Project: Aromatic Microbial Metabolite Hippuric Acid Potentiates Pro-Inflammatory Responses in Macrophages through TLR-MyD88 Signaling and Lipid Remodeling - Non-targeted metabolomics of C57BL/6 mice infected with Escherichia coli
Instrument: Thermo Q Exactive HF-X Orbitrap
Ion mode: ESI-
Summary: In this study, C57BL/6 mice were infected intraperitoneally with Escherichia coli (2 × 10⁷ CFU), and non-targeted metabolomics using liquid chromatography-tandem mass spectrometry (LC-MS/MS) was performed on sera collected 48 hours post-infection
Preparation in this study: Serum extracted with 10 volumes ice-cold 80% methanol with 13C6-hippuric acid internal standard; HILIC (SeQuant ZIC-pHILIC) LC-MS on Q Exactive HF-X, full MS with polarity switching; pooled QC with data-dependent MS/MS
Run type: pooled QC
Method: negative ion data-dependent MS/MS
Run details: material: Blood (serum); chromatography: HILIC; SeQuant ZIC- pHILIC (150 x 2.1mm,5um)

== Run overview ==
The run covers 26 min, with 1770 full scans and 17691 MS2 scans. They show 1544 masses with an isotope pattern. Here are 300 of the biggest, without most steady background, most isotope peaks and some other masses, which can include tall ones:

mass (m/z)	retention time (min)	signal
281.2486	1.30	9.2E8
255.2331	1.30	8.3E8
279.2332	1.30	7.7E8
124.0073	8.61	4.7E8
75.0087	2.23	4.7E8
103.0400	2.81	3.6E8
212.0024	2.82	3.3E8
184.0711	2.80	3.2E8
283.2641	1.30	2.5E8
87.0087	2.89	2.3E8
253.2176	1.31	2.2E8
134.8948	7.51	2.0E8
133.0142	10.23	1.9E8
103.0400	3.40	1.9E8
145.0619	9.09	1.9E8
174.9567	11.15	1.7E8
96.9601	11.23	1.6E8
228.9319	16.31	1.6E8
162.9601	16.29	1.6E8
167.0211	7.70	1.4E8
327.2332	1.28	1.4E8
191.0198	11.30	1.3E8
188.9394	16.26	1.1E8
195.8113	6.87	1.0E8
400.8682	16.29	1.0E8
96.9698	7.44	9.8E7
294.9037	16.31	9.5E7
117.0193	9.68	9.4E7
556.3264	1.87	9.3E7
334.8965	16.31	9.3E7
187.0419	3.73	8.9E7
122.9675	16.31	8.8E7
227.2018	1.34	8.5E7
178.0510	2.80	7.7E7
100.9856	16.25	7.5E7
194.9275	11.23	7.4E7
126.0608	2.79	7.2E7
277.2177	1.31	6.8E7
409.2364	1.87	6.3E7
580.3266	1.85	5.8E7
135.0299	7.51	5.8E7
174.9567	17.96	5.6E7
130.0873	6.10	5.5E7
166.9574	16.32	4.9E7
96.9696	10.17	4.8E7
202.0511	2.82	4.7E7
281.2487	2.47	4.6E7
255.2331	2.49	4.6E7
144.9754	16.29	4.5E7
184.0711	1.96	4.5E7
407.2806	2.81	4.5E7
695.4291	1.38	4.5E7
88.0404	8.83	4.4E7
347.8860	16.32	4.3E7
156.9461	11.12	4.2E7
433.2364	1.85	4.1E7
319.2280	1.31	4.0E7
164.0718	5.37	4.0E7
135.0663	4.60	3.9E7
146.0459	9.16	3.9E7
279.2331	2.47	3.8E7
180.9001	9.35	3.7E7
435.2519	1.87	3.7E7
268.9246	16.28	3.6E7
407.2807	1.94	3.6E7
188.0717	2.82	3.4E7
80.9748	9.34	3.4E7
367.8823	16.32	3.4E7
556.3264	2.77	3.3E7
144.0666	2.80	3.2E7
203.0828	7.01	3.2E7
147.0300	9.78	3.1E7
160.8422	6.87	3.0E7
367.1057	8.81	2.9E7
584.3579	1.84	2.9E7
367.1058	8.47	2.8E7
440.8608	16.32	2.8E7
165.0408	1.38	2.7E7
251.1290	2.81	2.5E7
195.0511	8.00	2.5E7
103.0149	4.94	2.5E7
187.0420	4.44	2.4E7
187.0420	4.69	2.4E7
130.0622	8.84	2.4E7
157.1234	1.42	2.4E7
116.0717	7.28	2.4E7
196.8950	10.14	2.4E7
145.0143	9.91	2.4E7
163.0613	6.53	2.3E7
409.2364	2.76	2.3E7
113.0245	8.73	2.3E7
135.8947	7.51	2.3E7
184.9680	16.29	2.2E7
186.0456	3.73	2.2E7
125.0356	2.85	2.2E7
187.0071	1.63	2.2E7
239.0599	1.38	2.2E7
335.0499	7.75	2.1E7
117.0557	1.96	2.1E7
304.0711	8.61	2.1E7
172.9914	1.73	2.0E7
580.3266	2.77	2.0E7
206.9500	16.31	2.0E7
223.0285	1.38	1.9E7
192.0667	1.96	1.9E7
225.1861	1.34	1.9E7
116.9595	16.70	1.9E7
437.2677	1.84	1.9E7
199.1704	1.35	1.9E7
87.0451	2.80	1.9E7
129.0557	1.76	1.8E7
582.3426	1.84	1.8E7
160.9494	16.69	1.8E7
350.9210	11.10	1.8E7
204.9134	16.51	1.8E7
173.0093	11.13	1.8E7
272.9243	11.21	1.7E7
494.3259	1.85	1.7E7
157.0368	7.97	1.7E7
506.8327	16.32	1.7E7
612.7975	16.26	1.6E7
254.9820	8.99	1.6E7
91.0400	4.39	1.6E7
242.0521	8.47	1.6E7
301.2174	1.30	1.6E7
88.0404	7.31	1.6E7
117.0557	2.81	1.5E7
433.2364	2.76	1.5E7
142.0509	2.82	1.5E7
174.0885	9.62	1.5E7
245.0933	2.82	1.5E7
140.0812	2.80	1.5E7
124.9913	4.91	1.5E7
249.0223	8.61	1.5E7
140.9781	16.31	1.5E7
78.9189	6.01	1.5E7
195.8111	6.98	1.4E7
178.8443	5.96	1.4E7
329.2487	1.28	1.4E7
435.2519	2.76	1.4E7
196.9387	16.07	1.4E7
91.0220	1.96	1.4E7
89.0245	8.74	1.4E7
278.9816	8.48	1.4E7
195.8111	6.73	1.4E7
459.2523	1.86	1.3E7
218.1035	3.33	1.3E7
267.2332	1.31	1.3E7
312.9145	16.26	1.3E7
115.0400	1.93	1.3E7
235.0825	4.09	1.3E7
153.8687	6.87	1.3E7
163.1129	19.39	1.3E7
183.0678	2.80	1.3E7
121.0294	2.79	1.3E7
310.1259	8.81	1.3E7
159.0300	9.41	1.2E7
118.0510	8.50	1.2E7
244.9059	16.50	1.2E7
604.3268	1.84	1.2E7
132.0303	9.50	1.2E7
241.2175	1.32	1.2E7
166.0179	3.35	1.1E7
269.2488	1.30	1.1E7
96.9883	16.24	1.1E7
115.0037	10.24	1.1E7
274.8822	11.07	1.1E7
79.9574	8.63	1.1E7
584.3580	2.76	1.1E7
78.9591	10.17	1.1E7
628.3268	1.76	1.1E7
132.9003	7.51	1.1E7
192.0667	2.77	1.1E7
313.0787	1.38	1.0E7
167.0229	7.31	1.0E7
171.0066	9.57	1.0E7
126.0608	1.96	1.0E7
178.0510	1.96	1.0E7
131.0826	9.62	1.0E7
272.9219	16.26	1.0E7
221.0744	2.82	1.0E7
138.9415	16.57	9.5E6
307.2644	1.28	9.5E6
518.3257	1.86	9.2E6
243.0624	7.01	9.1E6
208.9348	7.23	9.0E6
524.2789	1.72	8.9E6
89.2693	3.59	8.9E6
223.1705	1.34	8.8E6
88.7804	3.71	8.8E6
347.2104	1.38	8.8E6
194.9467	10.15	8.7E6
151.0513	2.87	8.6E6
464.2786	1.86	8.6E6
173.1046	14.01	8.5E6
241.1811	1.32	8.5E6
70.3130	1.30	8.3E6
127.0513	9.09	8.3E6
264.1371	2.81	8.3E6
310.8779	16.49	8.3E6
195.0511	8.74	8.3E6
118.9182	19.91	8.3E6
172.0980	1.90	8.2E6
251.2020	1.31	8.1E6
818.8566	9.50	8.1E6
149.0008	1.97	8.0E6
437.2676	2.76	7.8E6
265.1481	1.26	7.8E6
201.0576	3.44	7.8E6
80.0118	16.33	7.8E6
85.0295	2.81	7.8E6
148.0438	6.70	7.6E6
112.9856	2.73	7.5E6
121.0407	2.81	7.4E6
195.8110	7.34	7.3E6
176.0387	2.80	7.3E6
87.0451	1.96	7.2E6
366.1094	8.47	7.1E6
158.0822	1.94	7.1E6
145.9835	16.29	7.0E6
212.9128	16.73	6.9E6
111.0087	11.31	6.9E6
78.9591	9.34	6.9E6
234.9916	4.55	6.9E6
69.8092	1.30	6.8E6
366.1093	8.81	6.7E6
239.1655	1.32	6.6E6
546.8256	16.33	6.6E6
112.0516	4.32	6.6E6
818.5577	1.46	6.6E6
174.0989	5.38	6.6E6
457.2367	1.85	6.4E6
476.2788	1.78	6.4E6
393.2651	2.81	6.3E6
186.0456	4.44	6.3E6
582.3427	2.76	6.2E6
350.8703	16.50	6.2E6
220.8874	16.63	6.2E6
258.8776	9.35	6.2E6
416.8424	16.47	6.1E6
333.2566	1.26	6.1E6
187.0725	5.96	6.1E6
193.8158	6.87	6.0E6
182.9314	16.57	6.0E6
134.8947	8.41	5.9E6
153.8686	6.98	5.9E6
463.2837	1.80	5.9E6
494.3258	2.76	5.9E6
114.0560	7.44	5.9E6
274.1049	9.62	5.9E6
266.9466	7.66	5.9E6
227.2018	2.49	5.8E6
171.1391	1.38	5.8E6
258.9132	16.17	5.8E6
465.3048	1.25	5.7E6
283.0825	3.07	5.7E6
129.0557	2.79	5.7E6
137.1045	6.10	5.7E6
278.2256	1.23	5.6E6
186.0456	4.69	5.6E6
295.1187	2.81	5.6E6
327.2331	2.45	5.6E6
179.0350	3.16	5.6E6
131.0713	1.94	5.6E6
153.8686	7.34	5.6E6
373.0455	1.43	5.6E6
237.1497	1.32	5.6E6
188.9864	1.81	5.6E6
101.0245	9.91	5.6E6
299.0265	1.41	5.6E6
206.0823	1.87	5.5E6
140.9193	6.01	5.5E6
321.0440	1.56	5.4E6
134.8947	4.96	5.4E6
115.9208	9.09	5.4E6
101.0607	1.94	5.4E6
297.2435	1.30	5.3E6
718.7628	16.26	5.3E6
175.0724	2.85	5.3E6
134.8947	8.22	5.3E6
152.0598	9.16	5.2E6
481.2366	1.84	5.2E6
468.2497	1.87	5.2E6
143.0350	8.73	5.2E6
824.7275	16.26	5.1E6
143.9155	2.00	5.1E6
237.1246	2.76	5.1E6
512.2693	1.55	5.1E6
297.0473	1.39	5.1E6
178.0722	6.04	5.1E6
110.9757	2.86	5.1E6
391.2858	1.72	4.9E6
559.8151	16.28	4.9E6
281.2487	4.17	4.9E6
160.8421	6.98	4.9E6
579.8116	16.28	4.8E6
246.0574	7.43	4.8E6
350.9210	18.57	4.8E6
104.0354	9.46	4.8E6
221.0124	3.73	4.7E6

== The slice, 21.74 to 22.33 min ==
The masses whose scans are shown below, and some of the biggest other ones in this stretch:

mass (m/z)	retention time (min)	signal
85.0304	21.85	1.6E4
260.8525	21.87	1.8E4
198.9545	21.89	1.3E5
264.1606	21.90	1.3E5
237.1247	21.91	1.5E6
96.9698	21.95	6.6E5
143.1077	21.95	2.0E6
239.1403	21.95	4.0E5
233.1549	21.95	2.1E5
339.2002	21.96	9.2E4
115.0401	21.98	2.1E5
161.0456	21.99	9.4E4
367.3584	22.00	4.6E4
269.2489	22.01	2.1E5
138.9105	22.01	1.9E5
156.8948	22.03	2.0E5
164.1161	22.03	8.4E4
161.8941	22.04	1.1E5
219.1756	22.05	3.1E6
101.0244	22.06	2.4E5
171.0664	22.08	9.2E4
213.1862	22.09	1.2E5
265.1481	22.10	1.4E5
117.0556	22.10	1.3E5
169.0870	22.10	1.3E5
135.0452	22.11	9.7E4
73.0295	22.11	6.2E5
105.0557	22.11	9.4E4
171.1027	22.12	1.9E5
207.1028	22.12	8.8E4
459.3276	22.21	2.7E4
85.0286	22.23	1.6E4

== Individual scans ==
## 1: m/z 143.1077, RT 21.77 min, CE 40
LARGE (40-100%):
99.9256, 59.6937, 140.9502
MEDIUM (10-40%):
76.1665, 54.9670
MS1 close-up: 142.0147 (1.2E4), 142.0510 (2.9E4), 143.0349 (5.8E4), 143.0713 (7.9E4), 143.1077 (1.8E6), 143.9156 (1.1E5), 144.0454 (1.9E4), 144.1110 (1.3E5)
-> Ion formula C8H15O2-; adduct and structure open. Much of the strong signal is not assigned to this ion.

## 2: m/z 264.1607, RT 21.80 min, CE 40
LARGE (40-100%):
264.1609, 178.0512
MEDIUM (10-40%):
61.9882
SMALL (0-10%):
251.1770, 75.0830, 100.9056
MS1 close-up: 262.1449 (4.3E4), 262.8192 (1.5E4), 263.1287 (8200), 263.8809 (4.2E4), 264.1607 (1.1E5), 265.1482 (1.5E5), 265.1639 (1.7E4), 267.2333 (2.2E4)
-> Ion formula C15H22NO3-; adduct and structure open. Confidence 0.94.
Peak formulas, by exact mass: 264.1609: precursor; 178.0512: C9H8NO3-

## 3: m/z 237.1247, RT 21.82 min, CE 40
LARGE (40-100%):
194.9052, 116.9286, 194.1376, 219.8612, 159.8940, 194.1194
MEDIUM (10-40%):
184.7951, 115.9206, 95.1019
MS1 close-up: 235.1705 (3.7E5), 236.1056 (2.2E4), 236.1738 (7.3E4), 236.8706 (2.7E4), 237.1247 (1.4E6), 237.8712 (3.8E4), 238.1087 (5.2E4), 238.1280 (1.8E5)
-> C12H17N2O3-; most likely C12H18N2O3 as [M-H]-. No structure assigned. Much of the strong signal is not assigned to this ion.

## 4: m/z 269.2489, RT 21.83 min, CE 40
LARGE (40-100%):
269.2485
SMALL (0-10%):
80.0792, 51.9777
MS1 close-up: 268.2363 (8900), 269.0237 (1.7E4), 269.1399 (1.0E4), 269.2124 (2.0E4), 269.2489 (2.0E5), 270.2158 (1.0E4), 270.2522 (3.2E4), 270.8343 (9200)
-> Best ion formula, uncertain: C17H33O2-. This scan alone may not settle the call.

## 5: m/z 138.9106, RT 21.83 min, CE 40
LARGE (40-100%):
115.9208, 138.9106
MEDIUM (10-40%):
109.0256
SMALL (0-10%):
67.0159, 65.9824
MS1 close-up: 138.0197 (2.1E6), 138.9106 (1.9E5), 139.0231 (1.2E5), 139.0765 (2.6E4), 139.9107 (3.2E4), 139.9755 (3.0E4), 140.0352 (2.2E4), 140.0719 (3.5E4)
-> Reads as inorganic or metal-containing ion. Confidence 0.65. The spectrum may be mixed.

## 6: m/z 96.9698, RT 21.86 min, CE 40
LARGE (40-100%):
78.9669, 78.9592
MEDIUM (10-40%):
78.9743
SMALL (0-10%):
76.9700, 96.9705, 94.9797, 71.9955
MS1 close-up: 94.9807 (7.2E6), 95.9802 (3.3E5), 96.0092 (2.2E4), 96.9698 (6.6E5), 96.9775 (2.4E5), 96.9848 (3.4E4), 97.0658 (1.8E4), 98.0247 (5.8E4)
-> Reads as inorganic or metal-containing ion. Confidence 0.80.

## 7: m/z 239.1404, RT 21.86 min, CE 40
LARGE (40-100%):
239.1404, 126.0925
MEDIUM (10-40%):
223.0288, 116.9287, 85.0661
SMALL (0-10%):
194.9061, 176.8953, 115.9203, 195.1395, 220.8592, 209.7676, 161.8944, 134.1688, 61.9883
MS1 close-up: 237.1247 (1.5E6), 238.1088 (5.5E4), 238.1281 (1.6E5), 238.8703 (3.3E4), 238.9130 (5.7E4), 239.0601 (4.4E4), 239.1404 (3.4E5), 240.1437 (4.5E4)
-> Best ion formula, uncertain: C12H19N2O3-. Confidence 0.62.
Peak formulas, by exact mass: 239.1404: precursor; 126.0925: C7H12NO-; 85.0661: C5H9O-

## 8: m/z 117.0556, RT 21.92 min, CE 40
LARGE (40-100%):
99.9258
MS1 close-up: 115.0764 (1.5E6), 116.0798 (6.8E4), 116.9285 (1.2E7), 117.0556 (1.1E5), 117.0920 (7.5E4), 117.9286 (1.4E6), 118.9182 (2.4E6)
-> Best ion formula, uncertain: C5H9O3-. The spectrum may be mixed.

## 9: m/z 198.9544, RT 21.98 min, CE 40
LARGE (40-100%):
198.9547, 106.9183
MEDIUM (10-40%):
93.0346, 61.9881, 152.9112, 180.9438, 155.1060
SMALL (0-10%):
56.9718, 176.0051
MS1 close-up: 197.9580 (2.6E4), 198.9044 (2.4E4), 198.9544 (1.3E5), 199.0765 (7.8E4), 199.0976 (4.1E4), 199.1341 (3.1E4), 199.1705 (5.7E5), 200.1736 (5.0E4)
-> Precursor loses H2O to 180.9438. No formula scored well. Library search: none. The spectrum may be mixed.

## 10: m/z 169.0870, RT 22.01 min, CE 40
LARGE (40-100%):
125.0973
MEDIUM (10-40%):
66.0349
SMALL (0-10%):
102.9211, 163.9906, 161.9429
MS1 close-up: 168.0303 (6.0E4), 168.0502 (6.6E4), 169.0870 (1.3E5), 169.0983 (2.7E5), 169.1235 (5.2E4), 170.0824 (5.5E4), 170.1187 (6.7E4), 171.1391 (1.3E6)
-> C9H13O3-; most likely C9H14O3 as [M-H]-. No structure assigned. Confidence 0.91.
Peak formulas, by exact mass: 125.0973: C8H13O-

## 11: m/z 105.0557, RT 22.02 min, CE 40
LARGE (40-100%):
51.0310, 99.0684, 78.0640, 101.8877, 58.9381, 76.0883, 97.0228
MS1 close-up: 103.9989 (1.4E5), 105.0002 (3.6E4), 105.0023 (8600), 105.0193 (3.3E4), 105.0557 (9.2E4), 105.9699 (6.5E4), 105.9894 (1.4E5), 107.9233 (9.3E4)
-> Best ion formula, uncertain: C4H9O3-. Much of the strong signal is not assigned to this ion.

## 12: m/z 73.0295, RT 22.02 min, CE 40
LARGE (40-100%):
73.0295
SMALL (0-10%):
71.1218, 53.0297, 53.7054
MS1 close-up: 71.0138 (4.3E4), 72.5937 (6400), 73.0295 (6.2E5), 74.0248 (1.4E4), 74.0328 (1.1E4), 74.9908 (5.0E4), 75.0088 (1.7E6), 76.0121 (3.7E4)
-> Ion formula C3H5O2-; adduct and structure open. May be an in-source fragment.

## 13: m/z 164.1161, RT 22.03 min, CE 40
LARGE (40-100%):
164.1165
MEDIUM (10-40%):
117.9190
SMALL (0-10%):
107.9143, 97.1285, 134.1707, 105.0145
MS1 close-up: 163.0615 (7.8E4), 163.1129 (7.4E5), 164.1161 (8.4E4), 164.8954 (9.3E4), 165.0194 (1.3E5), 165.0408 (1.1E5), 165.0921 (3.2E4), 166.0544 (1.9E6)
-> Best ion formula, uncertain: C11H15O-. The selected precursor is its M+1 isotope peak.

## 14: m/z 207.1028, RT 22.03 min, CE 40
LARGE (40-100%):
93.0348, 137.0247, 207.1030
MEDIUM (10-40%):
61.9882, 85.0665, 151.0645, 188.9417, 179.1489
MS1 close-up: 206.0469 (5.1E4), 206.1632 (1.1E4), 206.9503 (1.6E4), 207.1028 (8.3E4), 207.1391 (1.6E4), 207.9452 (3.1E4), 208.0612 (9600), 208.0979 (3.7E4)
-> Ion formula C12H15O3-; adduct and structure open. Confidence 1.00. Likely class: Benzene and substituted derivatives.
Peak formulas, by exact mass: 207.1030: precursor; 137.0247: C7H5O3-; 93.0348: C6H5O-; 85.0665: C5H9O-

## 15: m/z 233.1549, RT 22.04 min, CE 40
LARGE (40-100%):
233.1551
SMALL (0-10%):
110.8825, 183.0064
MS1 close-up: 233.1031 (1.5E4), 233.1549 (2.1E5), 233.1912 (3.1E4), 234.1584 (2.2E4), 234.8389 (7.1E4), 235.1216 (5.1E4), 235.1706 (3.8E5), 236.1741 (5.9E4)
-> Ion formula C15H21O2-; adduct and structure open. This scan alone may not settle the call.

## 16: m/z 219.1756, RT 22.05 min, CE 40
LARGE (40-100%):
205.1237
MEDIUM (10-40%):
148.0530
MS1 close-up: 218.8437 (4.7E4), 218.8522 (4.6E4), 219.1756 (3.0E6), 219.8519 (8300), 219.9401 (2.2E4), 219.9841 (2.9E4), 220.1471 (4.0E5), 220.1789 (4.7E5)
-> Best ion formula, uncertain: C15H23O-. Much of the strong signal is not assigned to this ion.

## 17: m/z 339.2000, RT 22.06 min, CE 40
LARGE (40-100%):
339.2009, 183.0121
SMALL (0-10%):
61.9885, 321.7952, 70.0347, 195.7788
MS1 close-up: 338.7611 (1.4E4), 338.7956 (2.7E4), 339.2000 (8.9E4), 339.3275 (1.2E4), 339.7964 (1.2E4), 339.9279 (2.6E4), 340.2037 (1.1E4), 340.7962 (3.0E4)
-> Candidate ion formulas, none certain: C19H31O3S-, score 0.13. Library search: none.

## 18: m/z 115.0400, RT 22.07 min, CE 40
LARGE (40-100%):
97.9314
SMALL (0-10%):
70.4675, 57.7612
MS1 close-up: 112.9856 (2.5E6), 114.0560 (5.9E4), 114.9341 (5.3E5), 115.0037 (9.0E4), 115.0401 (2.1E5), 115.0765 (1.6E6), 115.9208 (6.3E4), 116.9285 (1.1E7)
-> Ion formula C5H7O3-; adduct and structure open. This scan alone may not settle the call. The spectrum may be mixed.

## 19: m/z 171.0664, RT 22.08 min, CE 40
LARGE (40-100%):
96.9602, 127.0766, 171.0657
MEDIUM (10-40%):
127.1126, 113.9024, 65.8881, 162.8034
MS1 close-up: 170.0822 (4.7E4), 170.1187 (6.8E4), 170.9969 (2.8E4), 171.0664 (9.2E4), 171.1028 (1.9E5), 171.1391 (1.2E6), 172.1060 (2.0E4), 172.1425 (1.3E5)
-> Ion formula C8H11O4-; adduct and structure open. The spectrum may be mixed.

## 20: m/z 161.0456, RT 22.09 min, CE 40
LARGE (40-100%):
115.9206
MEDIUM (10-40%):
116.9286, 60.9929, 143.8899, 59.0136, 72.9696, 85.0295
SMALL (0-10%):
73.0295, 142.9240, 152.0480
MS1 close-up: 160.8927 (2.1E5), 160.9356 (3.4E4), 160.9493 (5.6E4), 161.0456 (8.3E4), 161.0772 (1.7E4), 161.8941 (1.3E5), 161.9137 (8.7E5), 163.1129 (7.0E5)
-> Best ion formula, uncertain: C6H9O5-. The spectrum may be mixed.

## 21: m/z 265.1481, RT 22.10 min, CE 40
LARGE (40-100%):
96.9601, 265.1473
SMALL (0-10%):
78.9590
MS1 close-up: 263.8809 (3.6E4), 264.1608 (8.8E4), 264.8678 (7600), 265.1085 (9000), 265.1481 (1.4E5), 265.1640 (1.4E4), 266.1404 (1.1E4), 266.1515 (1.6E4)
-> C12H25O4S-; most likely C12H26O4S as [M-H]-. No structure assigned. Confidence 0.88. Likely class: Organic sulfuric acids and derivatives.
Peak formulas, by exact mass: 265.1473: precursor; 96.9601: HO4S-

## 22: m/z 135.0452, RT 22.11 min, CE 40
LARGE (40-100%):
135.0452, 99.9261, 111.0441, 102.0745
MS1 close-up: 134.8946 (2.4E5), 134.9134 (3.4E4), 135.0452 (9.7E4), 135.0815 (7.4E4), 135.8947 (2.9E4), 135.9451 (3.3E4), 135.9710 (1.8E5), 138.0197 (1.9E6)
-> Best ion formula, uncertain: C8H7O2-. The spectrum may be mixed.

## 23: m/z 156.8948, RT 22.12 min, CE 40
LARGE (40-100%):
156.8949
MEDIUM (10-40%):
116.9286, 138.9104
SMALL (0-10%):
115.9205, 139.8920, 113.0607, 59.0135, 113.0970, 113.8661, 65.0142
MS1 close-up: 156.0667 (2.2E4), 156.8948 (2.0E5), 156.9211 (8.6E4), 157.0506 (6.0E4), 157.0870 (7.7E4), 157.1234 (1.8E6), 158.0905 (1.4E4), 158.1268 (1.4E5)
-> Reads as inorganic or metal-containing ion. Confidence 0.80. The spectrum may be mixed.

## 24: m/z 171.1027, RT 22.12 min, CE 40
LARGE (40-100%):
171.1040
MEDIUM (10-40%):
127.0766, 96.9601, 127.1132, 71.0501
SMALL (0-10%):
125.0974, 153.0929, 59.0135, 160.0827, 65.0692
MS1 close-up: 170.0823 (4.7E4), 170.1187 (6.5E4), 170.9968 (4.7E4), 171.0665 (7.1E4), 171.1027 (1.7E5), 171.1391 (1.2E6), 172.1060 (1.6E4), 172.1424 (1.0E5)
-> Best ion formula, uncertain: C9H15O3-. Confidence 0.90. The spectrum may be mixed.
Peak formulas, by exact mass: 171.1040: precursor; 153.0929: C9H13O2-; 127.1132: C8H15O-; 127.0766: C7H11O2-; 125.0974: C8H13O-; 71.0501: C4H7O-; 59.0135: C2H3O2-

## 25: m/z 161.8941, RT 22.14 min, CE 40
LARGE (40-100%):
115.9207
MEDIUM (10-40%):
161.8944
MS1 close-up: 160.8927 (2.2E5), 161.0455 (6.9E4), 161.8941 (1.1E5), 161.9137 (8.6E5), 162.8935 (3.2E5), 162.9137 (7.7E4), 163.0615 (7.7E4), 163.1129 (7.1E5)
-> Reads as inorganic or metal-containing ion. Confidence 0.80. The spectrum may be mixed.

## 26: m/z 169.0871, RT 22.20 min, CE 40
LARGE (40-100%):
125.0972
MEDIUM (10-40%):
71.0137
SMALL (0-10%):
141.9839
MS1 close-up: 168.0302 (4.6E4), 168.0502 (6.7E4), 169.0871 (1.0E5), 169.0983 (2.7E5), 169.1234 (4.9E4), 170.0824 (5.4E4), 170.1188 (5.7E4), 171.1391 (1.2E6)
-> C9H13O3-; most likely C9H14O3 as [M-H]-. No structure assigned. Confidence 0.94.
Candidates for C9H14O3 [M-H]-, with the chance of each: 15% CC(=O)C1CC(C(=O)O)C1(C)C; 85% other
Peak formulas, by exact mass: 125.0972: C8H13O-; 71.0137: C3H3O2-

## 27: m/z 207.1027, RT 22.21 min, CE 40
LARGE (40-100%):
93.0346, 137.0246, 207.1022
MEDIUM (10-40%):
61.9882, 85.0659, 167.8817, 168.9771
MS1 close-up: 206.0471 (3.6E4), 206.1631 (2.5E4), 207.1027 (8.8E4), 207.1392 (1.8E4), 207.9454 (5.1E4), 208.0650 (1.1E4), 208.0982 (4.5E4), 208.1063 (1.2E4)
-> Ion formula C12H15O3-; adduct and structure open. Confidence 1.00. Likely class: Benzene and substituted derivatives.
Peak formulas, by exact mass: 207.1022: precursor; 137.0246: C7H5O3-; 93.0346: C6H5O-; 85.0659: C5H9O-

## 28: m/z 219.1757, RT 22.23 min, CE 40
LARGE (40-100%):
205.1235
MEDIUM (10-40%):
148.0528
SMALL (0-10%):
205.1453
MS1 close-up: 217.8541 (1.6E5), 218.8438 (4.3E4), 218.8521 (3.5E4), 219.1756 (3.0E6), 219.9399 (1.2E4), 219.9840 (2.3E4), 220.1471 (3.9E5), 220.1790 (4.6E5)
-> Best ion formula, uncertain: C15H23O-. Much of the strong signal is not assigned to this ion.

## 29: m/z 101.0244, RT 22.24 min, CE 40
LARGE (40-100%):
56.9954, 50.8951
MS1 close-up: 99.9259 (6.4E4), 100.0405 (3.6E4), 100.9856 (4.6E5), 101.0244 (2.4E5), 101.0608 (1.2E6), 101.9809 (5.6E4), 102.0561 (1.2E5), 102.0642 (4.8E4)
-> Best ion formula, uncertain: C4H5O3-. This scan alone may not settle the call. The spectrum may be mixed.

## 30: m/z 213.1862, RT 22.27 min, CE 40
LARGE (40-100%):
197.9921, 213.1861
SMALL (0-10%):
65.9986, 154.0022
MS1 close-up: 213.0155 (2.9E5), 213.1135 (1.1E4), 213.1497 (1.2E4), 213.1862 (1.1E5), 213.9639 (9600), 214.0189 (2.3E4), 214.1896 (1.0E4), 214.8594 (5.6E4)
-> Best ion formula, uncertain: C13H25O2-. The spectrum may be mixed.

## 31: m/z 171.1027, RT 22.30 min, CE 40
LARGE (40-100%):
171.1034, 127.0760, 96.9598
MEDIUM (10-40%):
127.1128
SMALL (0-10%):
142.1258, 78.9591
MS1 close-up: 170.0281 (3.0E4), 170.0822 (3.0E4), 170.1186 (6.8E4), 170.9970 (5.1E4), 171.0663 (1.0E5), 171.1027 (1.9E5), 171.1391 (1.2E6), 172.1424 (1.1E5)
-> Best ion formula, uncertain: C9H15O3-. Confidence 0.90. The spectrum may be mixed.
Peak formulas, by exact mass: 171.1034: precursor; 127.1128: C8H15O-; 127.0760: C7H11O2-

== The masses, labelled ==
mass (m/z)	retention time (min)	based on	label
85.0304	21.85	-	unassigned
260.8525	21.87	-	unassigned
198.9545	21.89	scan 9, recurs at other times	unassigned (perhaps background, or a peak's tail)
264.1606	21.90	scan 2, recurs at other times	C15H22NO3- (perhaps background, or a peak's tail)
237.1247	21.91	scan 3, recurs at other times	probably C12H18N2O3 [M-H]- (the spectrum may be mixed) (perhaps background, or a peak's tail)
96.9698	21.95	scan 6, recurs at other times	probably an inorganic or metal-containing ion (perhaps background, or a peak's tail)
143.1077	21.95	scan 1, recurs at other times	probably C8H15O2- (the spectrum may be mixed) (perhaps background, or a peak's tail)
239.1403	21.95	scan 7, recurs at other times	tentatively C12H19N2O3- (perhaps background, or a peak's tail)
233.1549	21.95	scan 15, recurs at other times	probably C15H21O2- (perhaps background, or a peak's tail)
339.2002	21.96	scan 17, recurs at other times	unassigned (perhaps background, or a peak's tail)
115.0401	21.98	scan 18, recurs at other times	probably C5H7O3- (the spectrum may be mixed) (perhaps background, or a peak's tail)
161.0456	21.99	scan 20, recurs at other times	tentatively C6H9O5- (the spectrum may be mixed) (perhaps background, or a peak's tail)
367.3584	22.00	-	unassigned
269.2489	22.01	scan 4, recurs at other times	tentatively C17H33O2- (perhaps background, or a peak's tail)
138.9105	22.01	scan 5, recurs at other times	probably an inorganic or metal-containing ion (perhaps background, or a peak's tail)
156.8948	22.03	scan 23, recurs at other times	probably an inorganic or metal-containing ion (perhaps background, or a peak's tail)
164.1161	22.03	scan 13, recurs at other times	perhaps an isotope peak of C11H15O- (perhaps background, or a peak's tail)
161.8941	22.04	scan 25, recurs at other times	probably an inorganic or metal-containing ion (perhaps background, or a peak's tail)
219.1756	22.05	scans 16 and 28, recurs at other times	tentatively C15H23O- (the spectrum may be mixed) (perhaps background, or a peak's tail)
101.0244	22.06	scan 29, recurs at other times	tentatively C4H5O3- (the spectrum may be mixed) (perhaps background, or a peak's tail)
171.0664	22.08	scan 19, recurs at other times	probably C8H11O4- (the spectrum may be mixed) (perhaps background, or a peak's tail)
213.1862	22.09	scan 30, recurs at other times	tentatively C13H25O2- (the spectrum may be mixed) (perhaps background, or a peak's tail)
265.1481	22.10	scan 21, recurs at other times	probably C12H26O4S [M-H]- (perhaps background, or a peak's tail)
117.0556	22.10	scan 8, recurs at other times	tentatively C5H9O3- (the spectrum may be mixed) (perhaps background, or a peak's tail)
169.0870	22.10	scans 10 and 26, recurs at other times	probably C9H14O3 [M-H]- (perhaps background, or a peak's tail)
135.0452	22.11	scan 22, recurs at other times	tentatively C8H7O2- (the spectrum may be mixed) (perhaps background, or a peak's tail)
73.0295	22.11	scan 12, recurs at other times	probably C3H5O2- (perhaps background, or a peak's tail)
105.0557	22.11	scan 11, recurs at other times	tentatively C4H9O3- (the spectrum may be mixed) (perhaps background, or a peak's tail)
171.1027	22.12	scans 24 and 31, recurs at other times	tentatively C9H15O3- (the spectrum may be mixed) (perhaps background, or a peak's tail)
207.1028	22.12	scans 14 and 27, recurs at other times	C12H15O3- (perhaps background, or a peak's tail)
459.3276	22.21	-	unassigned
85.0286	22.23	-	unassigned